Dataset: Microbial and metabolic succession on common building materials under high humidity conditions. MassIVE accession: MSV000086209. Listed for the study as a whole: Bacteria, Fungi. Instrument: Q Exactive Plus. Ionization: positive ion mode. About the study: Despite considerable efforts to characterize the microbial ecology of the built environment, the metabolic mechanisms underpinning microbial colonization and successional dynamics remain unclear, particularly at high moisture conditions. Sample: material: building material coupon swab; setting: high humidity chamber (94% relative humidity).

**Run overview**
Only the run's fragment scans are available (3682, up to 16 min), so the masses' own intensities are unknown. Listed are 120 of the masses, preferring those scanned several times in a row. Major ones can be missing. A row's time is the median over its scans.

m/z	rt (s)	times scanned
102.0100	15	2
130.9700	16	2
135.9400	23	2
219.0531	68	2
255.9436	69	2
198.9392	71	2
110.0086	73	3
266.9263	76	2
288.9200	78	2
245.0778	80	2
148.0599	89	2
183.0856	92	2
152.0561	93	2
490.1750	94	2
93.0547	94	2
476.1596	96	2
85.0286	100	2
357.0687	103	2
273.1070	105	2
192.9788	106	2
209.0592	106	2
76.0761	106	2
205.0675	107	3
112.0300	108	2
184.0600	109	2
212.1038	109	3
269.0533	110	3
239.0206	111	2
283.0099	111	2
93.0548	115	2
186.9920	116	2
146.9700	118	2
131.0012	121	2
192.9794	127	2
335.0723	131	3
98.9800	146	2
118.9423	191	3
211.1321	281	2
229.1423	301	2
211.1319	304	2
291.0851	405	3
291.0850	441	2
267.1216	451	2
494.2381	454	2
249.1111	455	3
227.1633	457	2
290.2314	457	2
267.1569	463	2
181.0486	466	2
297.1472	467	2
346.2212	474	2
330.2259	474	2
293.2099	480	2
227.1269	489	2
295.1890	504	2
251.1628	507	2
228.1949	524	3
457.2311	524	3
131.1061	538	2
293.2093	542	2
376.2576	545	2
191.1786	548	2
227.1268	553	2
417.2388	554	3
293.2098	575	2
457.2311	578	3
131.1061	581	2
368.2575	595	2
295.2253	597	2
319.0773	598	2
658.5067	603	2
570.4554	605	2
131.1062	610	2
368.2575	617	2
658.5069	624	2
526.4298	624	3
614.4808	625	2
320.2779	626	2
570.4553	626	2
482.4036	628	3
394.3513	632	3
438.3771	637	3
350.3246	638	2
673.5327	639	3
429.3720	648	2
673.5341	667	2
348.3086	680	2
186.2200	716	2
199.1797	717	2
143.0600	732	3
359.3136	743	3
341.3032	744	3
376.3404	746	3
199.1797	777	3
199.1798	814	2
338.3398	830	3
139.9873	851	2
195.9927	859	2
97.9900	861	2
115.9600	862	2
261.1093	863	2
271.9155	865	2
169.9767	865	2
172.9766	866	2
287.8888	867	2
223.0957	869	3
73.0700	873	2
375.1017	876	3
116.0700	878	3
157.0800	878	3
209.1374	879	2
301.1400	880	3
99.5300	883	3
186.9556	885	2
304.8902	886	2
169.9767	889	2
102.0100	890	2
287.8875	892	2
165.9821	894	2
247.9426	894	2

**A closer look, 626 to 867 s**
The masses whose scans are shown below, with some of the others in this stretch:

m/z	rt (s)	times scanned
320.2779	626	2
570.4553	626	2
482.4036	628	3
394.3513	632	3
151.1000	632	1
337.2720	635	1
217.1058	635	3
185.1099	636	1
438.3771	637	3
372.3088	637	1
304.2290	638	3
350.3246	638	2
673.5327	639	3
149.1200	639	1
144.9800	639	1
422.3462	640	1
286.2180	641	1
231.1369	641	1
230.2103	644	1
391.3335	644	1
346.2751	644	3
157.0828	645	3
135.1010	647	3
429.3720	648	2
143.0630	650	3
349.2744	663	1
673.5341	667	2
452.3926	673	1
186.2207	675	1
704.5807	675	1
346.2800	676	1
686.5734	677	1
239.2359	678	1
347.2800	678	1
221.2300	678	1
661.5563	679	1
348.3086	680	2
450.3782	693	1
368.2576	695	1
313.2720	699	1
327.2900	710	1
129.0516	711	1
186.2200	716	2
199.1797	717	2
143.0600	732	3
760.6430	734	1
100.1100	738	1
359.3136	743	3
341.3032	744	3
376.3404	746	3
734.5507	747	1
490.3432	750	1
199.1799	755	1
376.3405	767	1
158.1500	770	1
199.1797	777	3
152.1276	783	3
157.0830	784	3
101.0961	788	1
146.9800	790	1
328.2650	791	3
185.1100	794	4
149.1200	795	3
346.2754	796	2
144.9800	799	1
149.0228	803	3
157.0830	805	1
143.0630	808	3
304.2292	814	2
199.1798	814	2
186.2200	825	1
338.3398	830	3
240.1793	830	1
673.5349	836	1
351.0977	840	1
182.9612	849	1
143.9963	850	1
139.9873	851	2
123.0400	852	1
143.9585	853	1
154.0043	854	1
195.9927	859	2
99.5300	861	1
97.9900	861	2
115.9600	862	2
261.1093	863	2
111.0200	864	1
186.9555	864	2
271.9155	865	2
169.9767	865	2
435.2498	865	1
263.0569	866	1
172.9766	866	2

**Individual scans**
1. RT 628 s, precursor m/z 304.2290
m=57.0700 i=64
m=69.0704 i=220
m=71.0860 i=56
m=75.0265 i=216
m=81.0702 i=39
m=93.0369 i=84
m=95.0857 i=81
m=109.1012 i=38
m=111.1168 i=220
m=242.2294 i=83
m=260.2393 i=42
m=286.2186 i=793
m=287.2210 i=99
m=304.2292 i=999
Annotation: Mass differences fit H2O to 286.2186. Formula candidates: C16H34NO2S+ 0.50. The first would be C16H33NO2S as [M+H]+. If C16H34NO2S+: fragments: 286.2186 C16H32NOS+, 260.2393 C15H34NS+, 111.1168 C8H15+, 109.1012 C8H13+, 95.0857 C7H11+, 93.0369 C3H9OS+, 81.0702 C6H9+, 75.0265 C3H7S+, 71.0860 C5H11+, 69.0704 C5H9+, 57.0700 C4H9+.

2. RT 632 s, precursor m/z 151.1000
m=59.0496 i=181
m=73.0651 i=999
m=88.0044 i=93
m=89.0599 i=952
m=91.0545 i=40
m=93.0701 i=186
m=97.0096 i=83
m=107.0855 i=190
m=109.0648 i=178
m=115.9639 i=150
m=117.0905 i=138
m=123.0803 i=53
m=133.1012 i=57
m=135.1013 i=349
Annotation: By mass alone: 107.0855 C8H11+, 93.0701 C7H9+.

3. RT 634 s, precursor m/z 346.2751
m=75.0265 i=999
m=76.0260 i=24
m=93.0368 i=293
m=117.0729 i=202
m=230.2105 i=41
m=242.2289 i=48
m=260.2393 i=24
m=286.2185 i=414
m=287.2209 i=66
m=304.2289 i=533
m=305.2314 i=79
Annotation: Mass differences fit C3H6 to 304.2289. Formula candidates: C19H40NO2S+ 0.09.

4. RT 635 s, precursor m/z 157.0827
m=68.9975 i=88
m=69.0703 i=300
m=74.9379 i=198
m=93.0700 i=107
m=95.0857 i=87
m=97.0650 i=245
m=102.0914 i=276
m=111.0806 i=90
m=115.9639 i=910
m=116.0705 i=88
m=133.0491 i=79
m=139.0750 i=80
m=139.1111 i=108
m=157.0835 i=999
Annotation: Best ion formula, uncertain: C6H14NaO3+. Another ion of the same compound would help confirm this. Much of the strong signal is not assigned to this ion.

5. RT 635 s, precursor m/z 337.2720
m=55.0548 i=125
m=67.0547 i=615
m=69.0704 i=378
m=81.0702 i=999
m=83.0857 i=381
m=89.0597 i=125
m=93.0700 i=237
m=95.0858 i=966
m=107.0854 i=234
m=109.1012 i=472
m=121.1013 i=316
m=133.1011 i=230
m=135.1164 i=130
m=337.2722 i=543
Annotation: Best ion formula, uncertain: C21H37O3+. Estimated probability 0.80.
Assigned peaks: 337.2722 precursor | 135.1164 C10H15+ | 133.1011 C10H13+ | 121.1013 C9H13+ | 109.1012 C8H13+ | 107.0854 C8H11+ | 95.0858 C7H11+ | 93.0700 C7H9+ | 83.0857 C6H11+ | 81.0702 C6H9+ | 69.0704 C5H9+ | 67.0547 C5H7+ | 55.0548 C4H7+

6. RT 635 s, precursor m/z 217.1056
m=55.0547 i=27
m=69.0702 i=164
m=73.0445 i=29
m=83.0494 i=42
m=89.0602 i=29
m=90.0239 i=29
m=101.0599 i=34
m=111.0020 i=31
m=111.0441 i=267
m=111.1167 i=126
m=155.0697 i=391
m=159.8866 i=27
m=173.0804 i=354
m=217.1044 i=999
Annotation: Formula candidates: C10H17O5+ 0.80. The first would be C10H16O5 as [M+H]+. If C10H17O5+: assigned ions: 173.0804 C8H13O4+, 155.0697 C8H11O3+, 111.1167 C8H15+, 111.0441 C6H7O2+, 101.0599 C5H9O2+, 89.0602 C4H9O2+, 83.0494 C5H7O+, 69.0702 C5H9+, 55.0547 C4H7+.

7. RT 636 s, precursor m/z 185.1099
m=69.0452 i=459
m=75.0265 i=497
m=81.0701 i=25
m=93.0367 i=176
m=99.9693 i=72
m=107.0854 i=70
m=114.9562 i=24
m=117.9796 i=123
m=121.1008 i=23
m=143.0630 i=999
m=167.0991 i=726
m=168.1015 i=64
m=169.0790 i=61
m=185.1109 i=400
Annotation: Mass differences fit H2O to 167.0991, C3H6 to 143.0630. By mass alone: 107.0854 C8H11+, 69.0452 C3H5N2+.

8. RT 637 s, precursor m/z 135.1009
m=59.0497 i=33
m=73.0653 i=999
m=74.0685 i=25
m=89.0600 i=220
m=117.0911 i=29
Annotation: Likely 2-(2-Ethoxyethoxy)ethanol, CCOCCOCCO (C6H14O3, [M+H]+). Estimated probability 0.80.
Assigned peaks: 89.0600 C4H9O2+ (C2H6O lost) | 73.0653 C4H9O+ from *CCOCC
Chance of each structure for C6H14O3 [M+H]+: 2-(2-Ethoxyethoxy)ethanol, CCOCCOCCO (80%) | something else (20%)

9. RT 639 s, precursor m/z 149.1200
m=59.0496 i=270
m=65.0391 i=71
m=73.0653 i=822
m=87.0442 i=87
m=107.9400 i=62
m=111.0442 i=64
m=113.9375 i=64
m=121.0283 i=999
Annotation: Unassigned.

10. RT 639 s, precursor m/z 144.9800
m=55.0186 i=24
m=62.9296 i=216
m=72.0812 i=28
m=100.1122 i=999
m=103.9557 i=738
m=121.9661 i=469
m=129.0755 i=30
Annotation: Likely inorganic or metal-containing ion. Estimated probability 0.80.

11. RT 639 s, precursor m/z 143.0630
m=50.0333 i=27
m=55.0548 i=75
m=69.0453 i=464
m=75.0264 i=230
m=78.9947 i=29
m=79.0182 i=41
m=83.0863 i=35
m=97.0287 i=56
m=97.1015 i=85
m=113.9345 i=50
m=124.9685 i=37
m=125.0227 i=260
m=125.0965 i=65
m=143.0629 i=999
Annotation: Likely formula C6H10N2S ([M+H]+, ion C6H11N2S+). A better scan would help confirm this. Estimated probability 0.82.
Assigned peaks: 143.0629 precursor | 83.0863 C6H11+ (N2S lost) | 75.0264 C3H7S+ (C3H4N2 lost) | 69.0453 C3H5N2+ (C3H6S lost) | 55.0548 C4H7+ (C2H4N2S lost)
Chance of each structure for C6H10N2S [M+H]+: 3-imidazol-1-ylpropane-1-thiol, SCCCn1ccnc1 (34%) | something else (66%)

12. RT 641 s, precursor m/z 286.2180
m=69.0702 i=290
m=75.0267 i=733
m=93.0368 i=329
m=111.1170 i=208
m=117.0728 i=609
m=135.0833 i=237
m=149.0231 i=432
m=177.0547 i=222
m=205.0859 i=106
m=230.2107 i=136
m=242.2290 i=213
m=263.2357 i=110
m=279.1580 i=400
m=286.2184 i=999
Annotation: Mass differences fit CO2 to 242.2290. By mass alone: 111.1170 C8H15+, 69.0702 C5H9+.

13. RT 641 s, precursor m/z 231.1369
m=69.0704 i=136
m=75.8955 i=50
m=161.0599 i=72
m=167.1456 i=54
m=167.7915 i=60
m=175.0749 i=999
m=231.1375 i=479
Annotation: Likely formula C15H18O2 ([M+H]+, ion C15H19O2+). Estimated probability 0.80.
Assigned peaks: 231.1375 precursor | 175.0749 C11H11O2+ (C4H8 lost) | 161.0599 C10H9O2+ (C5H10 lost) | 69.0704 C5H9+

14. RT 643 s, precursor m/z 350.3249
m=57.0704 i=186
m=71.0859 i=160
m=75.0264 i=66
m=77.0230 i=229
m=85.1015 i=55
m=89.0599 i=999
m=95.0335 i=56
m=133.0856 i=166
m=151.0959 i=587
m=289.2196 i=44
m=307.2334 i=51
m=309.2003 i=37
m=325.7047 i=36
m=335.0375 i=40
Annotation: [M+NH4]+ of C19H40O4; a weak lead is 2-[2-(2-tridecoxyethoxy)ethoxy]ethanol, CCCCCCCCCCCCCOCCOCCOCCO or something close to it. Estimated probability 0.67.
Assigned peaks: 151.0959 C6H15O4+ | 95.0335 C2H7O4+ | 85.1015 C6H13+ | 77.0230 C2H5O3+ | 71.0859 C5H11+ | 57.0704 C4H9+

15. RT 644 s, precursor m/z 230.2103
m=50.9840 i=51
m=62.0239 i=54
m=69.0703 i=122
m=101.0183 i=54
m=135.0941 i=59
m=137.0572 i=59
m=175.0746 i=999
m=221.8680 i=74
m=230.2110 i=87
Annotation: Best ion formula, uncertain: C13H28NO2+. Much of the strong signal is not assigned to this ion.

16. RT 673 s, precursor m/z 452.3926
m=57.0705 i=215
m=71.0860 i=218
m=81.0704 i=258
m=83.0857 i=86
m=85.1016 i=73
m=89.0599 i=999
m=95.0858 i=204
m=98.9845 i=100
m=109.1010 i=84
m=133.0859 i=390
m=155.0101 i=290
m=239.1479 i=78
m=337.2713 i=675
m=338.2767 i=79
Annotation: Best ion formula, uncertain: C24H54NO6+. Estimated probability 0.62.
Assigned peaks: 239.1479 C10H23O6+ | 109.1010 C8H13+ | 95.0858 C7H11+ | 85.1016 C6H13+ | 83.0857 C6H11+ | 81.0704 C6H9+ | 71.0860 C5H11+ | 57.0705 C4H9+
Chance of each structure for C24H50O6 [M+NH4]+: CCCCCCCCCCCCCCOCCOCCOCCOCCOCCO (38%) | CCCCCCCCCCOCCOCCOCCOCCOCCOCCCC (5%) | something else (57%)

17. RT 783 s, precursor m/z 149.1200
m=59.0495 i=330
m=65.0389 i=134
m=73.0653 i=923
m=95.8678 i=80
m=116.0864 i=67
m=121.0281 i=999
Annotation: Unassigned.

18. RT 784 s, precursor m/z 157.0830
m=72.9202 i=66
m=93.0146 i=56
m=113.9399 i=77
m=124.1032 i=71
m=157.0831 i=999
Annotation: Ion formula C6H14NaO3+; adduct and structure open. Another ion of the same compound would help confirm this.

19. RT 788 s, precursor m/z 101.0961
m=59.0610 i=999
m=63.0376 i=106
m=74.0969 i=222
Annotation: Best ion formula, uncertain: C6H13O+. Much of the strong signal is not assigned to this ion.

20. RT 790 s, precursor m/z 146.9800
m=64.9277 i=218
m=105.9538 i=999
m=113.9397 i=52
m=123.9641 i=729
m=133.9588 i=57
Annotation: Likely inorganic or metal-containing ion. Estimated probability 0.80.

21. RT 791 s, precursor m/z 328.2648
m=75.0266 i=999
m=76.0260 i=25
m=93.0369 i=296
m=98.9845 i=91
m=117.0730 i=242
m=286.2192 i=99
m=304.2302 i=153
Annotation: Formula candidates: C19H38NOS+ 0.15.

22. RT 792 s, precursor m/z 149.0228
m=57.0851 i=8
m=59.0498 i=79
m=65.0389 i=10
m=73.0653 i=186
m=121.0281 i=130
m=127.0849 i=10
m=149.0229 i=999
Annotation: Ion formula C8H5O3+; adduct and structure open.

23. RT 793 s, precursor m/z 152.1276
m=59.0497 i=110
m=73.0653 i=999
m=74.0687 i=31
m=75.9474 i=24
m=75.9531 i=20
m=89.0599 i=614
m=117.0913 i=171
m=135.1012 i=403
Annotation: Likely 2-(2-Ethoxyethoxy)ethanol, CCOCCOCCO (C6H14O3, [M+NH4]+). Estimated probability 0.81.
Assigned peaks: 135.1012 C6H15O3+ (NH3 lost) | 117.0913 C6H13O2+ (H2O + NH3 lost) | 89.0599 C4H9O2+ | 73.0653 C4H9O+ from *CCOCC | 59.0497 C3H7O+
Chance of each structure for C6H14O3 [M+NH4]+: 2-(2-Ethoxyethoxy)ethanol, CCOCCOCCO (81%) | something else (19%)

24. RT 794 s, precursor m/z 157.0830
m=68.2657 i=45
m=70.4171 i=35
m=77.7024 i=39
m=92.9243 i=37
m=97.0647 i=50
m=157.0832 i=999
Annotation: Ion formula C6H14NaO3+; adduct and structure open. Another ion of the same compound would help confirm this.

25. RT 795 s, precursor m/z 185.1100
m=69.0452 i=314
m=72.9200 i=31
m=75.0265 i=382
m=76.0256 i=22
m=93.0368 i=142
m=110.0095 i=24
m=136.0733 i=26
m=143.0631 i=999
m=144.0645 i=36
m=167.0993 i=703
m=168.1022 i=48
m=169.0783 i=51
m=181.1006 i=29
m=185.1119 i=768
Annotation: Mass differences fit H2O to 167.0993, C3H6 to 143.0631. By mass alone: 69.0452 C3H5N2+.

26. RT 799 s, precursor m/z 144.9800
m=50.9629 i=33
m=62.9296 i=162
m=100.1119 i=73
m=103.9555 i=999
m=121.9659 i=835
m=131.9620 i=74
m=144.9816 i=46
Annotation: Likely inorganic or metal-containing ion. Estimated probability 0.80.

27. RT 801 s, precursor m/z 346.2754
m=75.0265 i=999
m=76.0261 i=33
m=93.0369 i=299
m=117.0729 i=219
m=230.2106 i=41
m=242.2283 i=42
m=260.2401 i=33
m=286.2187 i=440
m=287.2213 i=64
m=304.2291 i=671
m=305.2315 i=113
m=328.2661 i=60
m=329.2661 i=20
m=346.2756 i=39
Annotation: Mass differences fit C3H6 to 304.2291. Formula candidates: C19H40NO2S+ 0.55. The first would be C19H39NO2S as [M+H]+. If C19H40NO2S+: fragment formulas: 328.2661 C19H38NOS+, 304.2291 C16H34NO2S+, 286.2187 C16H32NOS+, 230.2106 C13H28NO2+, 117.0729 C6H13S+, 93.0369 C3H9OS+, 75.0265 C3H7S+.

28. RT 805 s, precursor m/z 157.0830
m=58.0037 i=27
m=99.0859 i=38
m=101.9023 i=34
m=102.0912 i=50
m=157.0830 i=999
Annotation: Ion formula C6H14NaO3+; adduct and structure open. Another ion of the same compound would help confirm this.

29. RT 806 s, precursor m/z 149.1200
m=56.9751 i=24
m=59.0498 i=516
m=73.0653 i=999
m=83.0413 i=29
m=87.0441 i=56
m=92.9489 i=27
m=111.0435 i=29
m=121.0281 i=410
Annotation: Unassigned.

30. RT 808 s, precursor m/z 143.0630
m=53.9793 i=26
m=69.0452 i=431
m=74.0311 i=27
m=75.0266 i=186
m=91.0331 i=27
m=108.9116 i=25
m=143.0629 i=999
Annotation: Likely formula C6H10N2S ([M+H]+, ion C6H11N2S+). Estimated probability 0.85.
Assigned peaks: 143.0629 precursor | 91.0331 C2H7N2S+ (C4H4 lost) | 75.0266 C3H7S+ (C3H4N2 lost) | 69.0452 C3H5N2+ (C3H6S lost)
Chance of each structure for C6H10N2S [M+H]+: 3-imidazol-1-ylpropane-1-thiol, SCCCn1ccnc1 (11%) | 1-imidazol-1-ylpropane-2-thiol, CC(S)Cn1ccnc1 (4%) | something else (85%)

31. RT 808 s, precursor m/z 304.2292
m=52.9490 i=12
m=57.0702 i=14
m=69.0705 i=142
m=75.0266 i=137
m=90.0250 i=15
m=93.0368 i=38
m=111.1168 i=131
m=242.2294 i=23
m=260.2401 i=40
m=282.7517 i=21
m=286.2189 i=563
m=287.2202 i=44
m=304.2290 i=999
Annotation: Mass differences fit H2O to 286.2189. Formula candidates: C16H34NO2S+ 0.57. The first would be C16H33NO2S as [M+H]+. If C16H34NO2S+: peaks explained: 286.2189 C16H32NOS+, 260.2401 C15H34NS+, 111.1168 C8H15+, 93.0368 C3H9OS+, 75.0266 C3H7S+, 69.0705 C5H9+.

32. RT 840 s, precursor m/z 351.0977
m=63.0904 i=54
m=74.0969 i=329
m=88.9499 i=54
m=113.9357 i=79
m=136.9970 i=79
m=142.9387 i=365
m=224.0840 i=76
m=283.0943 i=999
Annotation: Best ion formula, uncertain: C19H20KO4+. Another ion of the same compound would help confirm this. Estimated probability 0.50.
Assigned peaks: 283.0943 C17H15O4+ (C2H5K lost)

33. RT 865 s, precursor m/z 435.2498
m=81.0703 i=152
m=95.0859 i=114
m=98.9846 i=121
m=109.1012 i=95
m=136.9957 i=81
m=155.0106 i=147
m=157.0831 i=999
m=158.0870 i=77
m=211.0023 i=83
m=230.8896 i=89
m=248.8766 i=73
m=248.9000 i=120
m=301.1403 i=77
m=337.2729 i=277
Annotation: Best ion formula, uncertain: C21H40O7P+. Another ion of the same compound would help confirm this. Much of the strong signal is not assigned to this ion.

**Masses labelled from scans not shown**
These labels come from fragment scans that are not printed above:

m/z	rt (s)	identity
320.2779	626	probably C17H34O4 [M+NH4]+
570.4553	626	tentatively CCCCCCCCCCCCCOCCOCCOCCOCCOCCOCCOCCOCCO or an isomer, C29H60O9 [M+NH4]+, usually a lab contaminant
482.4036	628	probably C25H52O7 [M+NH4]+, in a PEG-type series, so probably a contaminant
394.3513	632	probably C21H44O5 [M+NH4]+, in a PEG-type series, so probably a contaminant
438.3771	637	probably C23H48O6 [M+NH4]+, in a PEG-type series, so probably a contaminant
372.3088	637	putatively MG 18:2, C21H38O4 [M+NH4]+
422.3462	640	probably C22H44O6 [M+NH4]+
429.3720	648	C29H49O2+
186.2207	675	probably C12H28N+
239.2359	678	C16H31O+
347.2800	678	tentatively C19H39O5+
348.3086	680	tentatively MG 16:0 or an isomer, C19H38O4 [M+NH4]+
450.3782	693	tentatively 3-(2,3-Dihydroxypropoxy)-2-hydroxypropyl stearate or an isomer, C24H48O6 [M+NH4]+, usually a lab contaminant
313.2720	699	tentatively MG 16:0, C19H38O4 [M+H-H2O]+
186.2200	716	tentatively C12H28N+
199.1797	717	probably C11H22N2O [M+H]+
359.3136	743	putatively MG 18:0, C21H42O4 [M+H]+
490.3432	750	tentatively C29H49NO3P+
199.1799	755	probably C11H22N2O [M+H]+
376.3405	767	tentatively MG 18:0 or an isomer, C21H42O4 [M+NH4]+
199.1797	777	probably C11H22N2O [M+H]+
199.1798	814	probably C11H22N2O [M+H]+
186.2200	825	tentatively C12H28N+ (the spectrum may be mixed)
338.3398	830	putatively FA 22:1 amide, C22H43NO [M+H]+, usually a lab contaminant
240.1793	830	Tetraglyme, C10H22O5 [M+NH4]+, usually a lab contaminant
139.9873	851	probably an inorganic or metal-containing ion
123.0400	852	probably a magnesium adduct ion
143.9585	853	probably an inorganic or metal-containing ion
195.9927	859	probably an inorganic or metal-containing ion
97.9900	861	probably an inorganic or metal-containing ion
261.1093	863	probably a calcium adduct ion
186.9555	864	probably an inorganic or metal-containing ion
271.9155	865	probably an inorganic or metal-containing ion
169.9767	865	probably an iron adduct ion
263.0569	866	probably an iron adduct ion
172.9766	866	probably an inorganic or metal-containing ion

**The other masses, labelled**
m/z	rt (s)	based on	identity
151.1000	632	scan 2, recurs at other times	unlabelled (perhaps background, or a peak's tail)
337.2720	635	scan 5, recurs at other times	tentatively C21H37O3+ (perhaps background, or a peak's tail)
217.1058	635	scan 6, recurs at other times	unlabelled (perhaps background, or a peak's tail)
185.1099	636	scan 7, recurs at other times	unlabelled (perhaps background, or a peak's tail)
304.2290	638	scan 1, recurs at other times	unlabelled (perhaps background, or a peak's tail)
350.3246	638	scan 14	tentatively 2-[2-(2-tridecoxyethoxy)ethoxy]ethanol or an isomer, C19H40O4 [M+NH4]+, usually a lab contaminant
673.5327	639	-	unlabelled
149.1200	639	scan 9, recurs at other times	unlabelled (perhaps background, or a peak's tail)
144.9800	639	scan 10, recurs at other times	probably an inorganic or metal-containing ion (perhaps background, or a peak's tail)
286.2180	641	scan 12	unlabelled
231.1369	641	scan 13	probably C15H18O2 [M+H]+
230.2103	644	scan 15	tentatively C13H28NO2+ (the spectrum may be mixed)
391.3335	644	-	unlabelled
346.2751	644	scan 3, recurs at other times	unlabelled (perhaps background, or a peak's tail)
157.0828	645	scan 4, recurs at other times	tentatively C6H14NaO3+ (the spectrum may be mixed) (perhaps background, or a peak's tail)
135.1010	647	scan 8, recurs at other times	likely 2-(2-Ethoxyethoxy)ethanol, C6H14O3 [M+H]+, usually a lab contaminant (perhaps background, or a peak's tail)
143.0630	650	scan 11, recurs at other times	probably C6H10N2S [M+H]+ (perhaps background, or a peak's tail)
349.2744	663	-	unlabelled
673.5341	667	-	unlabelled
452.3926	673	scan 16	tentatively C24H54NO6+
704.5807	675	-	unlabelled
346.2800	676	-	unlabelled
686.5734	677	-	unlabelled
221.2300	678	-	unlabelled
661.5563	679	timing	probably [2M+H]+ of the molecule that gives 348.3086 (tentatively MG 16:0 or an isomer)
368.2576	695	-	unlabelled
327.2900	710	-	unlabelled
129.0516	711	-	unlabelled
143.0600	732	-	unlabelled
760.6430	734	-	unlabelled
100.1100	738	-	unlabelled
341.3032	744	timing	probably [M+H-H2O]+ of the molecule that gives 359.3136 (putatively MG 18:0)
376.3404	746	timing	probably [M+NH4]+ of the molecule that gives 359.3136 (putatively MG 18:0)
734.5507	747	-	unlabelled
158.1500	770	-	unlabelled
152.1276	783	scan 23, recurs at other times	likely 2-(2-Ethoxyethoxy)ethanol, C6H14O3 [M+NH4]+, usually a lab contaminant (perhaps background, or a peak's tail)
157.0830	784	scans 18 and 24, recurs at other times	probably C6H14NaO3+ (perhaps background, or a peak's tail)
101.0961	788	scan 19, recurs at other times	tentatively C6H13O+ (the spectrum may be mixed) (perhaps background, or a peak's tail)
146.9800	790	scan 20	probably an inorganic or metal-containing ion
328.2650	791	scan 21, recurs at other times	unlabelled (perhaps background, or a peak's tail)
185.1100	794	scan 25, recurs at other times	unlabelled (perhaps background, or a peak's tail)
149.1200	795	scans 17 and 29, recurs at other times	unlabelled (perhaps background, or a peak's tail)
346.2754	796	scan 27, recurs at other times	unlabelled (perhaps background, or a peak's tail)
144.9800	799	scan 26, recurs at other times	probably an inorganic or metal-containing ion (perhaps background, or a peak's tail)
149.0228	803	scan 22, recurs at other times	probably C8H5O3+ (perhaps background, or a peak's tail)
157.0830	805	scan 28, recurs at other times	probably C6H14NaO3+ (perhaps background, or a peak's tail)
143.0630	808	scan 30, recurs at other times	probably C6H10N2S [M+H]+ (perhaps background, or a peak's tail)
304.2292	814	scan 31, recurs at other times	unlabelled (perhaps background, or a peak's tail)
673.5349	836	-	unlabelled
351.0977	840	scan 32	tentatively C19H20KO4+
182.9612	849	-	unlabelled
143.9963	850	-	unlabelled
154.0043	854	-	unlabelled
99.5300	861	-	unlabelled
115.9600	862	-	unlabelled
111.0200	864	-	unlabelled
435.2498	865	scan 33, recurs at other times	tentatively C21H40O7P+ (the spectrum may be mixed) (perhaps background, or a peak's tail)

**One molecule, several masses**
- At 680 s, 2 masses probably come from one molecule, tentatively MG 16:0 or an isomer (C19H38O4): 348.3086 [M+NH4]+ and 661.5563 [2M+H]+.
- At 743 s, 3 masses probably come from one molecule, putatively MG 18:0 (C21H42O4): 359.3136 [M+H]+, 376.3404 [M+NH4]+ and 341.3032 [M+H-H2O]+.